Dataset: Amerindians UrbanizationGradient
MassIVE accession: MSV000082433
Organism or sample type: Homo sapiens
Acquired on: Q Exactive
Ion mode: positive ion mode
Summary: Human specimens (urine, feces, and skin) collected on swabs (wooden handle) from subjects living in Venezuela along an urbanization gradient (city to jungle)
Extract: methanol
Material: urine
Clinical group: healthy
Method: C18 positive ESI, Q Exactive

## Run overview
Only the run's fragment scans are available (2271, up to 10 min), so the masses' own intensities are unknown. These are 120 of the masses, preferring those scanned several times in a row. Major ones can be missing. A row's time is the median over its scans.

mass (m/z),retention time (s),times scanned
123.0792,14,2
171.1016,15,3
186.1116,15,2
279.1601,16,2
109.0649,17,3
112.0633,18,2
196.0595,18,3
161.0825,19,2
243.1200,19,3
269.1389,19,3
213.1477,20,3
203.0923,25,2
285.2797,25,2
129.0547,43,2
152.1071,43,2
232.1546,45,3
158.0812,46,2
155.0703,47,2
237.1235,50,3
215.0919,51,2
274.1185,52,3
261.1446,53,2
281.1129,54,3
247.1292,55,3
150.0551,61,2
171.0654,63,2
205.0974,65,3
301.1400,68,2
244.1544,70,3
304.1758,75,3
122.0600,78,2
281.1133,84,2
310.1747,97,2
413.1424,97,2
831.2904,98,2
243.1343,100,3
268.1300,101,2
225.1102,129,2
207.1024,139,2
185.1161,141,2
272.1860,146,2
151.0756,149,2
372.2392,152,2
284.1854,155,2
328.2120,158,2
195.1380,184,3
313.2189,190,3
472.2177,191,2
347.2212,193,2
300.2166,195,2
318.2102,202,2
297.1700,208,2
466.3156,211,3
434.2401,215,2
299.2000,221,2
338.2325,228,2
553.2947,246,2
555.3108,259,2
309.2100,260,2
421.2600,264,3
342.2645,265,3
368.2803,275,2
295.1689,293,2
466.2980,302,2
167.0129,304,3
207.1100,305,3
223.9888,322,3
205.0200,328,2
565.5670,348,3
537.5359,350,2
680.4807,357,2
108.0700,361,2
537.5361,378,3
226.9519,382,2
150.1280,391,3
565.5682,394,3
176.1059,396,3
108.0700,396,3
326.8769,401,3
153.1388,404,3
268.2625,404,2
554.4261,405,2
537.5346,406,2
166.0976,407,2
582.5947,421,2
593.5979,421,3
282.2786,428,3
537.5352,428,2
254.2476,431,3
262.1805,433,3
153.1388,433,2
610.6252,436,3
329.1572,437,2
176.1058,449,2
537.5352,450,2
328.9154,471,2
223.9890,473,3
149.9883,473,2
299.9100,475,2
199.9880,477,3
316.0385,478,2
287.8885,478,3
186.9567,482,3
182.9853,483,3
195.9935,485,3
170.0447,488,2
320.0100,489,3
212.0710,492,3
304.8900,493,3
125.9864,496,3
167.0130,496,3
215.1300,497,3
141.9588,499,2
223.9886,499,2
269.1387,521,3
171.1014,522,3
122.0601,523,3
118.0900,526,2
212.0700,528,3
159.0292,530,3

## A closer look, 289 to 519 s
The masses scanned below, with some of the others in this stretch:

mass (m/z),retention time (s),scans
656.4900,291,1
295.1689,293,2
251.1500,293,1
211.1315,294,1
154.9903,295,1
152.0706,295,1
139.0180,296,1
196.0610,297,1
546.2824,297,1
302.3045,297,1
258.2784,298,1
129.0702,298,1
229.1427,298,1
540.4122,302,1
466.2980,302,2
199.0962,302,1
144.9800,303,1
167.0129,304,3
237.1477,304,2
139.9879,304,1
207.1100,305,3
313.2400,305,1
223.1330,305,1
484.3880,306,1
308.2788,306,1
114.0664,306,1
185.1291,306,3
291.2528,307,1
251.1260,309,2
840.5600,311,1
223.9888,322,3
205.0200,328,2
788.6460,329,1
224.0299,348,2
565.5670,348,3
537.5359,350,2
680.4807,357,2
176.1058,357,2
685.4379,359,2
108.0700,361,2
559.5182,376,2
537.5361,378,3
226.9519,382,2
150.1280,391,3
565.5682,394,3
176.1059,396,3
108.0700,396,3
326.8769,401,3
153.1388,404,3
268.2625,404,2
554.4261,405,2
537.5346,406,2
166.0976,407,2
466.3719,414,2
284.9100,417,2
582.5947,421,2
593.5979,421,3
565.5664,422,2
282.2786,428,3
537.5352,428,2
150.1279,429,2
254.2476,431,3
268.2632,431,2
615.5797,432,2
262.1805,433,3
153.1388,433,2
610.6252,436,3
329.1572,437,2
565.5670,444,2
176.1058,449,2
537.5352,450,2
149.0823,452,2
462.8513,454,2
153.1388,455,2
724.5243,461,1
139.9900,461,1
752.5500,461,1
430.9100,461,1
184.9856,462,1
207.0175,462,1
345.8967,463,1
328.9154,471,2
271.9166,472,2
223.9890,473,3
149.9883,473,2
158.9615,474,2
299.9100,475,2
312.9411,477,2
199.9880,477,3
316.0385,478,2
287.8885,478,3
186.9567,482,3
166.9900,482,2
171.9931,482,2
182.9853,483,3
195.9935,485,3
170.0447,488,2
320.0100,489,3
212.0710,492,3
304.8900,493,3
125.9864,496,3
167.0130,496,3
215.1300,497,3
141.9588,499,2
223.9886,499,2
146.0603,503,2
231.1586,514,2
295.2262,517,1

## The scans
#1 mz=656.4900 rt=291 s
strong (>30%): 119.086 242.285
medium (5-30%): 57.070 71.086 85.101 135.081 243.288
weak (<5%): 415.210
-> Tentative formulas, best first: C40H66NO6+, score 0.76. Assuming C40H66NO6+: assigned product ions: 242.285 C16H36N+, 135.081 C9H11O+, 119.086 C9H11+, 85.101 C6H13+, 71.086 C5H11+, 57.070 C4H9+.

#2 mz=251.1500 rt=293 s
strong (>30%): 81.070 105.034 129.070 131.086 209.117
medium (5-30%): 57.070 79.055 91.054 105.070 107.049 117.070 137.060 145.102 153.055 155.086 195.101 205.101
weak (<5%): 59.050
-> By mass alone: 155.086 C12H11+, 131.086 C10H11+, 117.070 C9H9+, 91.054 C7H7+, 57.070 C4H9+. Often a marker: 91.054 (benzyl or tropylium); isomers are possible.

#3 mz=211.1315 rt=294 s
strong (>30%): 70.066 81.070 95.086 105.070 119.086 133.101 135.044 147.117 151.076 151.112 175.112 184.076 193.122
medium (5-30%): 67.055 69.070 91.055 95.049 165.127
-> By mass alone: 151.112 C10H15O+, 147.117 C11H15+, 133.101 C10H13+, 119.086 C9H11+, 105.070 C8H9+, 95.086 C7H11+, 95.049 C6H7O+, 91.055 C7H7+, 81.070 C6H9+, 69.070 C5H9+, 67.055 C5H7+. Often a marker: 91.055 (benzyl or tropylium); isomers are possible.

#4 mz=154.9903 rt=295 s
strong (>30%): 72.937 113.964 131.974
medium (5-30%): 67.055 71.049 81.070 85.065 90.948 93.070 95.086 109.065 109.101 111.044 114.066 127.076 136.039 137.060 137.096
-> Likely iron adduct ion: FeC4H7N2O+.

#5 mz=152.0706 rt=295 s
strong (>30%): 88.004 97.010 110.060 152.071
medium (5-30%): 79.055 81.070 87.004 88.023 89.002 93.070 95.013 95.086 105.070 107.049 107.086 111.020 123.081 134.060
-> [M+H]+ of C8H9NO2; best candidate, uncertain: Acetaminophen, CC(=O)Nc1ccc(O)cc1.
Possible structures for C8H9NO2 [M+H]+ (probability):
  Acetaminophen, CC(=O)Nc1ccc(O)cc1: 0.58
  other: 0.42
Peak assignments:
  152.071: C8H10NO2+ (precursor)
  134.060: C8H8NO+ loss of H2O
  110.060: C6H8NO+ loss of C2H2O
  107.049: C7H7O+ loss of CH3NO
  95.013: C5H3O2+ loss of C3H7N
  93.070: C7H9+ loss of CHNO2
  81.070: C6H9+ loss of C2HNO2
  79.055: C6H7+ loss of C2H3NO2

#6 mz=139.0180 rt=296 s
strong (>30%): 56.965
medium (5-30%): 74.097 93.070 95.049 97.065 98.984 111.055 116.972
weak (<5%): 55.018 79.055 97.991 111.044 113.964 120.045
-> Likely calcium adduct ion: CaC4H7N2O+.

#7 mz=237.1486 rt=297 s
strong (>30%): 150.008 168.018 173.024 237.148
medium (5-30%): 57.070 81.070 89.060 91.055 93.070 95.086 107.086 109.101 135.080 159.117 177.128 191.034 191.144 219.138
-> Composition C14H21O3+; not identified further.
Peak assignments:
  237.148: C14H21O3+ (precursor)
  219.138: C14H19O2+ loss of H2O
  191.144: C13H19O+ loss of CH2O2
  177.128: C12H17O+ loss of C2H4O2
  159.117: C12H15+ loss of C2H6O3
  135.080: C9H11O+
  109.101: C8H13+
  107.086: C8H11+
  95.086: C7H11+
  93.070: C7H9+
  91.055: C7H7+
  81.070: C6H9+
  57.070: C4H9+

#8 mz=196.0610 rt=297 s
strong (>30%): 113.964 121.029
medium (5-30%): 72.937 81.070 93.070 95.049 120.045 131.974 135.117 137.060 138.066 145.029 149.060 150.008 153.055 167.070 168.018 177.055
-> Composition C9H10NO4+; not identified further.

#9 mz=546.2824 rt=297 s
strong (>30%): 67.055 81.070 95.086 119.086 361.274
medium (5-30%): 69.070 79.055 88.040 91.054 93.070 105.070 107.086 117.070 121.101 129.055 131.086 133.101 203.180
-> A weak lead: LPS 20:4, C26H44NO9P, [M+H]+.
Peak assignments:
  361.274: C23H37O3+
  203.180: C15H23+
  133.101: C10H13+
  131.086: C10H11+
  129.055: C6H9O3+
  121.101: C9H13+
  119.086: C9H11+
  117.070: C9H9+
  107.086: C8H11+
  105.070: C8H9+
  95.086: C7H11+
  93.070: C7H9+
  91.054: C7H7+
  88.040: C3H6NO2+
  81.070: C6H9+
  79.055: C6H7+
  69.070: C5H9+
  67.055: C5H7+

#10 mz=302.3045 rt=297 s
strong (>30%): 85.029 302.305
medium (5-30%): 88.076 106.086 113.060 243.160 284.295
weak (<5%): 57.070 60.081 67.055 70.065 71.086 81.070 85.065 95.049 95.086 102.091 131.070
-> Likely formula C18H36O2 ([M+NH4]+, ion C18H40NO2+).

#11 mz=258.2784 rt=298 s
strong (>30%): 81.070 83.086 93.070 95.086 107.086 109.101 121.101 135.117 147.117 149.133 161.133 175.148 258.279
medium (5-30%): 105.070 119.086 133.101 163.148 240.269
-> Composition C16H36NO+; not identified further. This scan alone may not settle the call.

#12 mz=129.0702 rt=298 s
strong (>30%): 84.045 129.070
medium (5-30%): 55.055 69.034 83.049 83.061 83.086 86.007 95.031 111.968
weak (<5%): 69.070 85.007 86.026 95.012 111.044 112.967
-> Tentative composition C10H9+.

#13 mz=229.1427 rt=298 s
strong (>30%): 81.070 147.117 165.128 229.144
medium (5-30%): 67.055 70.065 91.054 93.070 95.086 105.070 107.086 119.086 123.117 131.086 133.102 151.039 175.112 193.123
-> Mass differences fit 2 H2O to 193.123, 3 H2O to 175.112, CH2O2 + H2O to 165.128. By mass alone: 123.117 C9H15+, 107.086 C8H11+, 95.086 C7H11+, 93.070 C7H9+, 81.070 C6H9+, 70.065 C4H8N+, 67.055 C5H7+. Often a marker: 70.065 (proline immonium); isomers are possible.

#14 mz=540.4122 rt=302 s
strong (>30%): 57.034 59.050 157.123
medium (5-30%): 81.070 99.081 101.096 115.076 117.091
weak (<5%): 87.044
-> Likely formula C27H54O9 ([M+NH4]+, ion C27H58NO9+). Class: Organooxygen compounds.
Possible structures for C27H54O9 [M+NH4]+ (probability):
  C=CCOCC(C)OCC(C)OCC(C)OCC(C)OCC(C)OCC(C)OCC(C)OCC(C)O (in silico): 0.19
  C=CCOC(C)COC(C)COC(C)COC(C)COC(C)COC(C)COC(C)COC(C)CO (in silico): 0.03
  other: 0.78
Peak assignments:
  157.123: C9H17O2+
  117.091: C6H13O2+
  115.076: C6H11O2+
  101.096: C6H13O+
  99.081: C6H11O+
  81.070: C6H9+
  59.050: C3H7O+
  57.034: C3H5O+

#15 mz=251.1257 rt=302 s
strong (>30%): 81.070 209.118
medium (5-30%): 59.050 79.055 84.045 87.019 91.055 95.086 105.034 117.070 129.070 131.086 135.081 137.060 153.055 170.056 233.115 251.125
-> Tentative composition C12H20NaO4+. This spectrum alone may not be enough to confirm it.
Peak assignments:
  251.125: C12H20NaO4+ (precursor)
  233.115: C12H18NaO3+ loss of H2O
  209.118: C12H17O3+
  153.055: C8H9O3+
  137.060: C8H9O2+
  135.081: C9H11O+
  131.086: C10H11+
  129.070: C10H9+
  117.070: C9H9+
  105.034: C7H5O+
  95.086: C7H11+
  91.055: C7H7+
  81.070: C6H9+
  79.055: C6H7+
  59.050: C3H7O+

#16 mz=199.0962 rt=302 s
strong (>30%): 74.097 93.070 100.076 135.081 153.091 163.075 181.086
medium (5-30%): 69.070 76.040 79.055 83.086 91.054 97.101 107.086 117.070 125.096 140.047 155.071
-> Likely formula C10H14O4 ([M+H]+, ion C10H15O4+).
Peak assignments:
  181.086: C10H13O3+ loss of H2O
  163.075: C10H11O2+ loss of 2 H2O
  155.071: C8H11O3+ loss of C2H4O
  153.091: C9H13O2+ loss of CH2O2
  140.047: C7H8O3+•
  135.081: C9H11O+ loss of CH2O2 + H2O
  125.096: C8H13O+ loss of C2H2O3
  117.070: C9H9+
  107.086: C8H11+ loss of C2H4O4
  97.101: C7H13+
  93.070: C7H9+
  91.054: C7H7+
  83.086: C6H11+
  79.055: C6H7+
  69.070: C5H9+

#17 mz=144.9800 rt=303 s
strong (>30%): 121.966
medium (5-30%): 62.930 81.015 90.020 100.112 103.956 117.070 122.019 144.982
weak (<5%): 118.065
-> Likely inorganic or metal-containing ion. This scan alone may not settle the call.

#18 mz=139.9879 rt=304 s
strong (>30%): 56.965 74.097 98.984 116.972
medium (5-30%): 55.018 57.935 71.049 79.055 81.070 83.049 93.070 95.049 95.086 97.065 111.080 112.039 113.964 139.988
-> Likely inorganic or metal-containing ion. This scan alone may not settle the call.

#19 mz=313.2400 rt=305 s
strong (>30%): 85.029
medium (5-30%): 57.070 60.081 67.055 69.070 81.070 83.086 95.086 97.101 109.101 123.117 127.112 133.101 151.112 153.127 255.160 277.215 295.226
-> By mass alone: 123.117 C9H15+, 109.101 C8H13+, 97.101 C7H13+, 95.086 C7H11+, 85.029 C4H5O2+, 83.086 C6H11+, 81.070 C6H9+, 69.070 C5H9+, 67.055 C5H7+, 60.081 C3H10N+, 57.070 C4H9+. Often a marker: 85.029 (the acylcarnitine marker); isomers are possible.

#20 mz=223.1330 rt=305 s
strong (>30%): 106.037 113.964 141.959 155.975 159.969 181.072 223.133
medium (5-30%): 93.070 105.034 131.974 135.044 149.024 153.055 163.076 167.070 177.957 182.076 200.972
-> Tentative composition C13H19O3+. This scan alone may not settle the call. Much of the strong signal is not assigned to this ion.

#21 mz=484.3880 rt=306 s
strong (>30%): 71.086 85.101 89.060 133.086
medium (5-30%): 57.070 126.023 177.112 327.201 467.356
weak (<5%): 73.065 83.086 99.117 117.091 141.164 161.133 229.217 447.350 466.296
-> Tentatively CCCCCCCCCCOCCOCCOCCOCCOCCOCCOCCO or a related isomer (C24H50O8, [M+NH4]+). Class: Organooxygen compounds.
Peak assignments:
  467.356: C24H51O8+ loss of NH3
  327.201: C14H31O8+
  177.112: C8H17O4+
  141.164: C10H21+
  133.086: C6H13O3+
  117.091: C6H13O2+
  89.060: C4H9O2+
  85.101: C6H13+
  83.086: C6H11+
  73.065: C4H9O+
  71.086: C5H11+
  57.070: C4H9+

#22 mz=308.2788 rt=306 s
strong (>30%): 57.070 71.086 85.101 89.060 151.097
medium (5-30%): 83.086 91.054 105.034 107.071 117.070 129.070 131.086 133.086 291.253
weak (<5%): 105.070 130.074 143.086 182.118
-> Tentatively 2-[2-(2-decoxyethoxy)ethoxy]ethanol, CCCCCCCCCCOCCOCCOCCO or a related isomer (C16H34O4, [M+NH4]+). Class: Organooxygen compounds.
Possible structures for C16H34O4 [M+NH4]+ (probability):
  2-[2-(2-decoxyethoxy)ethoxy]ethanol, CCCCCCCCCCOCCOCCOCCO: 0.32
  2-[2-[2-(7-methylnonoxy)ethoxy]ethoxy]ethanol, CCC(C)CCCCCCOCCOCCOCCO: 0.06
  2-[2-[2-(8-methylnonoxy)ethoxy]ethoxy]ethanol, CC(C)CCCCCCCOCCOCCOCCO: 0.05
  2-[2-[2-(3-methylnonoxy)ethoxy]ethoxy]ethanol, CCCCCCC(C)CCOCCOCCOCCO: 0.04
  2-[2-[2-(2-methylnonoxy)ethoxy]ethoxy]ethanol, CCCCCCCC(C)COCCOCCOCCO: 0.03
  other: 0.50
Peak assignments:
  291.253: C16H35O4+ loss of NH3
  151.097: C6H15O4+
  107.071: C4H11O3+
  105.070: C8H9+
  91.054: C7H7+
  85.101: C6H13+
  83.086: C6H11+
  71.086: C5H11+
  57.070: C4H9+

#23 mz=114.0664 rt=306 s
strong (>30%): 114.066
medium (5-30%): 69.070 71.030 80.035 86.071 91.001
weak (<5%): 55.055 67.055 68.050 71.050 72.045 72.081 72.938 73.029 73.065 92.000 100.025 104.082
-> Tentative composition C4H8N3O+.

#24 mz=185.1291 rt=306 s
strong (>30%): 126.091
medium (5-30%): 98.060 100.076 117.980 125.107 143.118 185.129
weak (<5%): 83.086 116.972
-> Likely formula C9H16N2O2 ([M+H]+, ion C9H17N2O2+).
Possible structures for C9H16N2O2 [M+H]+ (probability):
  N-[3-(2-oxopyrrolidin-1-yl)propyl]acetamide, CC(=O)NCCCN1CCCC1=O: 0.43
  other: 0.57
Peak assignments:
  185.129: C9H17N2O2+ (precursor)
  143.118: C7H15N2O+ loss of C2H2O
  126.091: C7H12NO+ loss of C2H5NO
  125.107: C7H13N2+ loss of C2H4O2
  100.076: C5H10NO+ loss of C4H7NO
  98.060: C5H8NO+ loss of C4H9NO

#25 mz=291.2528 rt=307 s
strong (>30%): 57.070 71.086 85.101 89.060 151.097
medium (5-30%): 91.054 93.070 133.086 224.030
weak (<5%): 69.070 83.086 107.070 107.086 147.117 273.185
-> Comes out with scan 22, and together they fit one molecule, C16H34O4, as [M+NH4]+ there and [M+H]+ here. [M+H]+ of C16H34O4; probably 2-[2-(2-decoxyethoxy)ethoxy]ethanol, CCCCCCCCCCOCCOCCOCCO or a near isomer. Class: Organooxygen compounds.
Peak assignments:
  151.097: C6H15O4+
  93.070: C7H9+
  91.054: C7H7+
  85.101: C6H13+
  71.086: C5H11+
  57.070: C4H9+

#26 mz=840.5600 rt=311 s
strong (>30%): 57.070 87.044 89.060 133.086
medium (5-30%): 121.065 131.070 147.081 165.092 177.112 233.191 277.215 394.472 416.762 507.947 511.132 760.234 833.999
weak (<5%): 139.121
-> By mass alone: 133.086 C6H13O3+, 89.060 C4H9O2+, 87.044 C4H7O2+, 57.070 C4H9+. Often a marker: 133.086 (polyethylene glycol unit), 89.060 (polyethylene glycol unit); isomers are possible.

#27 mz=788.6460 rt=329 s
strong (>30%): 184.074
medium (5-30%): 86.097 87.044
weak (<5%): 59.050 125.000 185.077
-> By mass alone: 87.044 C4H7O2+, 86.097 C5H12N+.

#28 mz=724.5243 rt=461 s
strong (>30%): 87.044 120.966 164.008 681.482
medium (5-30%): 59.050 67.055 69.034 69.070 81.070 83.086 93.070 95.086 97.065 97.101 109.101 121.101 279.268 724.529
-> Tentative composition C39H76NNaO7P+. Class: Glycerophospholipids.
Peak assignments:
  724.529: C39H76NNaO7P+ (precursor)
  681.482: C37H71NaO7P+ loss of C2H5N
  164.008: C2H8NNaO4P+
  121.101: C9H13+
  109.101: C8H13+
  97.101: C7H13+
  97.065: C6H9O+
  95.086: C7H11+
  93.070: C7H9+
  87.044: C4H7O2+
  83.086: C6H11+
  81.070: C6H9+
  69.070: C5H9+
  69.034: C4H5O+
  67.055: C5H7+
  59.050: C3H7O+

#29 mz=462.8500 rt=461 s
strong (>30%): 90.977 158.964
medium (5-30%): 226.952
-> Likely salt cluster ion: C4H8O10Cl2Na6K+.

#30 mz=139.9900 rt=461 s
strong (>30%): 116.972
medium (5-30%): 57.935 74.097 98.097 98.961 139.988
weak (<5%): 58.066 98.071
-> Likely inorganic or metal-containing ion. This scan alone may not settle the call.

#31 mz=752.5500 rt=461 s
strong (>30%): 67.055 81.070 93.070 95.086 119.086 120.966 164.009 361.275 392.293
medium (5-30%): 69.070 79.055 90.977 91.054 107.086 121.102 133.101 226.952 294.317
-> Tentative composition C43H77NO7P+. What was isolated is the M+2 isotope of that ion.

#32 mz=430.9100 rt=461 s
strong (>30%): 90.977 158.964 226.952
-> Likely salt cluster ion.

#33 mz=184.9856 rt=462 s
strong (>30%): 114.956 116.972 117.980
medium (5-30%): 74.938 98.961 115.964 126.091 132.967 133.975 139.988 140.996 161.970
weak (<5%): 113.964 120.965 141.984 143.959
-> Likely inorganic or metal-containing ion.

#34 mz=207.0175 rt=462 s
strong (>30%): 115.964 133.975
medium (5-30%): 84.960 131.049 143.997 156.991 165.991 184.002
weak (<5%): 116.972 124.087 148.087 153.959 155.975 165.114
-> Likely inorganic or metal-containing ion.

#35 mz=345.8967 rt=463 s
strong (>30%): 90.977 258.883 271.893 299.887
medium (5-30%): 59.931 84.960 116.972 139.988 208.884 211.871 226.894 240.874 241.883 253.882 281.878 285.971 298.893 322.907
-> Likely inorganic or metal-containing ion.

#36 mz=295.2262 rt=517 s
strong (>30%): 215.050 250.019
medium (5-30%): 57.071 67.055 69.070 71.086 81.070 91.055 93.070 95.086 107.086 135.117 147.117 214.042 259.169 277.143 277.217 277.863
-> Tentative composition C18H31O3+. Much of the strong signal is not assigned to this ion.

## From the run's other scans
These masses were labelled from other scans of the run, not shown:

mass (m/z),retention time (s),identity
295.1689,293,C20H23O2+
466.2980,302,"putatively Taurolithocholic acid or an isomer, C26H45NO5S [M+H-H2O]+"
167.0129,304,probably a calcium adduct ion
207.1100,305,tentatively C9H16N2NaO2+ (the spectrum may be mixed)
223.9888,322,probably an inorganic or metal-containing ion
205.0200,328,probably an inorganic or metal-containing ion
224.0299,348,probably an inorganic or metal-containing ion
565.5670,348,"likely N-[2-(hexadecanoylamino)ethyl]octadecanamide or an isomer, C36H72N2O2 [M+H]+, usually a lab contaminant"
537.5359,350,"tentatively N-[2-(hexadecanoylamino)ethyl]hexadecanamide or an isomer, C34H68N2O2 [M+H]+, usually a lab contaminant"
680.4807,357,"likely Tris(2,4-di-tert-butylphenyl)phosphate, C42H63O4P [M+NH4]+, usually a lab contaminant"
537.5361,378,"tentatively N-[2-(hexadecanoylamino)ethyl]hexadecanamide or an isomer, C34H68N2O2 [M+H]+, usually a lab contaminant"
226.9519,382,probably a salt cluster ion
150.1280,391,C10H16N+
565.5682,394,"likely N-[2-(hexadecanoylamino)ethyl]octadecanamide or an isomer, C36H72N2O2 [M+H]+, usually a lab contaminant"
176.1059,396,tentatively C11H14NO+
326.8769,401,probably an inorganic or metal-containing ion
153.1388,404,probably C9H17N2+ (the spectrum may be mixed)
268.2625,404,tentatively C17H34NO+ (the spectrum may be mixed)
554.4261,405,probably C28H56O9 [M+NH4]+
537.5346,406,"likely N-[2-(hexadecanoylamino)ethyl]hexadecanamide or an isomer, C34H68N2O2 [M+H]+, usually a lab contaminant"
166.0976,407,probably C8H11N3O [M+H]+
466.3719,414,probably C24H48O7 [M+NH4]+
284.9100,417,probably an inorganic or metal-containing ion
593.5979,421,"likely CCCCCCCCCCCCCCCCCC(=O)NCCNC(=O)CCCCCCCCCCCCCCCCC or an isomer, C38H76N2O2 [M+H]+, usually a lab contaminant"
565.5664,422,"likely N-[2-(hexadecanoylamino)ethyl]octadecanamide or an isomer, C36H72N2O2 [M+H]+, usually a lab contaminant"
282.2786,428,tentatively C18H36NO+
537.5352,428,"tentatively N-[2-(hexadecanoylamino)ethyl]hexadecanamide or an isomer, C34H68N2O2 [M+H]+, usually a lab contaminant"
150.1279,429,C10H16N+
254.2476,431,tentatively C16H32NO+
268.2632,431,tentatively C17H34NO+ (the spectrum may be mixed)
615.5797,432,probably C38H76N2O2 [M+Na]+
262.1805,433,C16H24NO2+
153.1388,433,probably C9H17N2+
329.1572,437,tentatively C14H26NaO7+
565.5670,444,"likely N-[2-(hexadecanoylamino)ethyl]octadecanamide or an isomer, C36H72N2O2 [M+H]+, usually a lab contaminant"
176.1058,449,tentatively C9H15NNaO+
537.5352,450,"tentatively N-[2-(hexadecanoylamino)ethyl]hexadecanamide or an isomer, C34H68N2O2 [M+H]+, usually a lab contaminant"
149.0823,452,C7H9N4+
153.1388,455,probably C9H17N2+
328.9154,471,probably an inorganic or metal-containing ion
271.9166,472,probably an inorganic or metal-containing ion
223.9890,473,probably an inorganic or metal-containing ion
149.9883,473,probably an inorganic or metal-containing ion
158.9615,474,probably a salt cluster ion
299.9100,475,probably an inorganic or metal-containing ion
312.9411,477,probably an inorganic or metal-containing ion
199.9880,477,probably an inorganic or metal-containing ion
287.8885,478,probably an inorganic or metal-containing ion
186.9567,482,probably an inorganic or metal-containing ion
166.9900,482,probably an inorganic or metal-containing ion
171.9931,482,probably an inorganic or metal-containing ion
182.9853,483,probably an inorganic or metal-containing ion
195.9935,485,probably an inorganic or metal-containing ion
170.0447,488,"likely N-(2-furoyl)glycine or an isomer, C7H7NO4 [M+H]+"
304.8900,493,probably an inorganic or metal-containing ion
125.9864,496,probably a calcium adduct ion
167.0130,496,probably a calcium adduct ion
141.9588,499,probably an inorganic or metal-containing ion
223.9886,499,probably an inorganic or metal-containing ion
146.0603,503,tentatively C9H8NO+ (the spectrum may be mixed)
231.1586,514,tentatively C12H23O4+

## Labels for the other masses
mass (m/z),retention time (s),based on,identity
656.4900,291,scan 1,unassigned
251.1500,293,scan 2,unassigned
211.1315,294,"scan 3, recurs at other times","unassigned (perhaps background, or a peak's tail)"
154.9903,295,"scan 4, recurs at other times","probably an iron adduct ion (perhaps background, or a peak's tail)"
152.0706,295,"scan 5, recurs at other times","tentatively Acetaminophen, C8H9NO2 [M+H]+ (perhaps background, or a peak's tail)"
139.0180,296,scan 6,probably a calcium adduct ion
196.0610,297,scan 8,probably C9H10NO4+
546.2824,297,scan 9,"tentatively LPS 20:4, C26H44NO9P [M+H]+"
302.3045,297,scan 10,probably C18H36O2 [M+NH4]+
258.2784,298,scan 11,probably C16H36NO+
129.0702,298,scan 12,tentatively C10H9+
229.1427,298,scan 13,unassigned
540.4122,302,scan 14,probably C27H54O9 [M+NH4]+
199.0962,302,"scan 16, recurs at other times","probably C10H14O4 [M+H]+ (perhaps background, or a peak's tail)"
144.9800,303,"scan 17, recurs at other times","probably an inorganic or metal-containing ion (perhaps background, or a peak's tail)"
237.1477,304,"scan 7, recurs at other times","C14H21O3+ (perhaps background, or a peak's tail)"
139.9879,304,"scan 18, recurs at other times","probably an inorganic or metal-containing ion (perhaps background, or a peak's tail)"
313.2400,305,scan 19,unassigned
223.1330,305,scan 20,tentatively C13H19O3+ (the spectrum may be mixed)
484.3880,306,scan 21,"tentatively CCCCCCCCCCOCCOCCOCCOCCOCCOCCOCCO or an isomer, C24H50O8 [M+NH4]+, usually a lab contaminant"
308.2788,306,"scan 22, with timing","probably [M+NH4]+ of the molecule that gives 291.2528 (likely 2-[2-(2-decoxyethoxy)ethoxy]ethanol or an isomer), usually a lab contaminant"
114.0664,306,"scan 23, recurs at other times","tentatively C4H8N3O+ (perhaps background, or a peak's tail)"
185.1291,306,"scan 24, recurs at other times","probably C9H16N2O2 [M+H]+ (perhaps background, or a peak's tail)"
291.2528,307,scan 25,"likely 2-[2-(2-decoxyethoxy)ethoxy]ethanol or an isomer, C16H34O4 [M+H]+, usually a lab contaminant"
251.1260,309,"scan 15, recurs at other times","tentatively C12H20NaO4+ (perhaps background, or a peak's tail)"
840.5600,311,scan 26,unassigned
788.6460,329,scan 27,unassigned
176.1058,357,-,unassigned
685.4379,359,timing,"probably [M+Na]+ of the molecule that gives 680.4807 (likely Tris(2,4-di-tert-butylphenyl)phosphate), usually a lab contaminant"
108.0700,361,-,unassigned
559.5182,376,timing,"probably [M+Na]+ of the molecule that gives 537.5361 (tentatively N-[2-(hexadecanoylamino)ethyl]hexadecanamide or an isomer), usually a lab contaminant"
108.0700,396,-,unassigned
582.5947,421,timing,"probably [M+NH4]+ of the molecule that gives 565.5664 (likely N-[2-(hexadecanoylamino)ethyl]octadecanamide or an isomer), usually a lab contaminant"
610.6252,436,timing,probably [M+NH4]+ of the molecule that gives 615.5797 (C38H76N2O2)
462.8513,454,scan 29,probably a salt cluster ion
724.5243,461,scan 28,tentatively C39H76NNaO7P+
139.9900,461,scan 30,probably an inorganic or metal-containing ion
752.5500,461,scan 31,perhaps an isotope peak of C43H77NO7P+
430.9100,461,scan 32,probably a salt cluster ion
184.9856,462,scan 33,probably an inorganic or metal-containing ion
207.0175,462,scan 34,probably an inorganic or metal-containing ion
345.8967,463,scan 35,probably an inorganic or metal-containing ion
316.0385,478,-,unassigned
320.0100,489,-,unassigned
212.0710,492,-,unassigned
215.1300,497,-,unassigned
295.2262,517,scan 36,tentatively C18H31O3+ (the spectrum may be mixed)

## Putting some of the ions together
- At 307 s, 2 masses probably come from one molecule, likely 2-[2-(2-decoxyethoxy)ethoxy]ethanol or an isomer (C16H34O4), usually a lab contaminant: 291.2528 [M+H]+ and 308.2788 [M+NH4]+.
- At 357 s, 2 masses probably come from one molecule, likely Tris(2,4-di-tert-butylphenyl)phosphate (C42H63O4P), usually a lab contaminant: 680.4807 [M+NH4]+ and 685.4379 [M+Na]+.
- At 378 s, 2 masses probably come from one molecule, tentatively N-[2-(hexadecanoylamino)ethyl]hexadecanamide or an isomer (C34H68N2O2), usually a lab contaminant: 537.5361 [M+H]+ and 559.5182 [M+Na]+.
- At 422 s, 2 masses probably come from one molecule, likely N-[2-(hexadecanoylamino)ethyl]octadecanamide or an isomer (C36H72N2O2), usually a lab contaminant: 565.5664 [M+H]+ and 582.5947 [M+NH4]+.
- At 432 s, 2 masses probably come from one molecule, C38H76N2O2: 615.5797 [M+Na]+ and 610.6252 [M+NH4]+.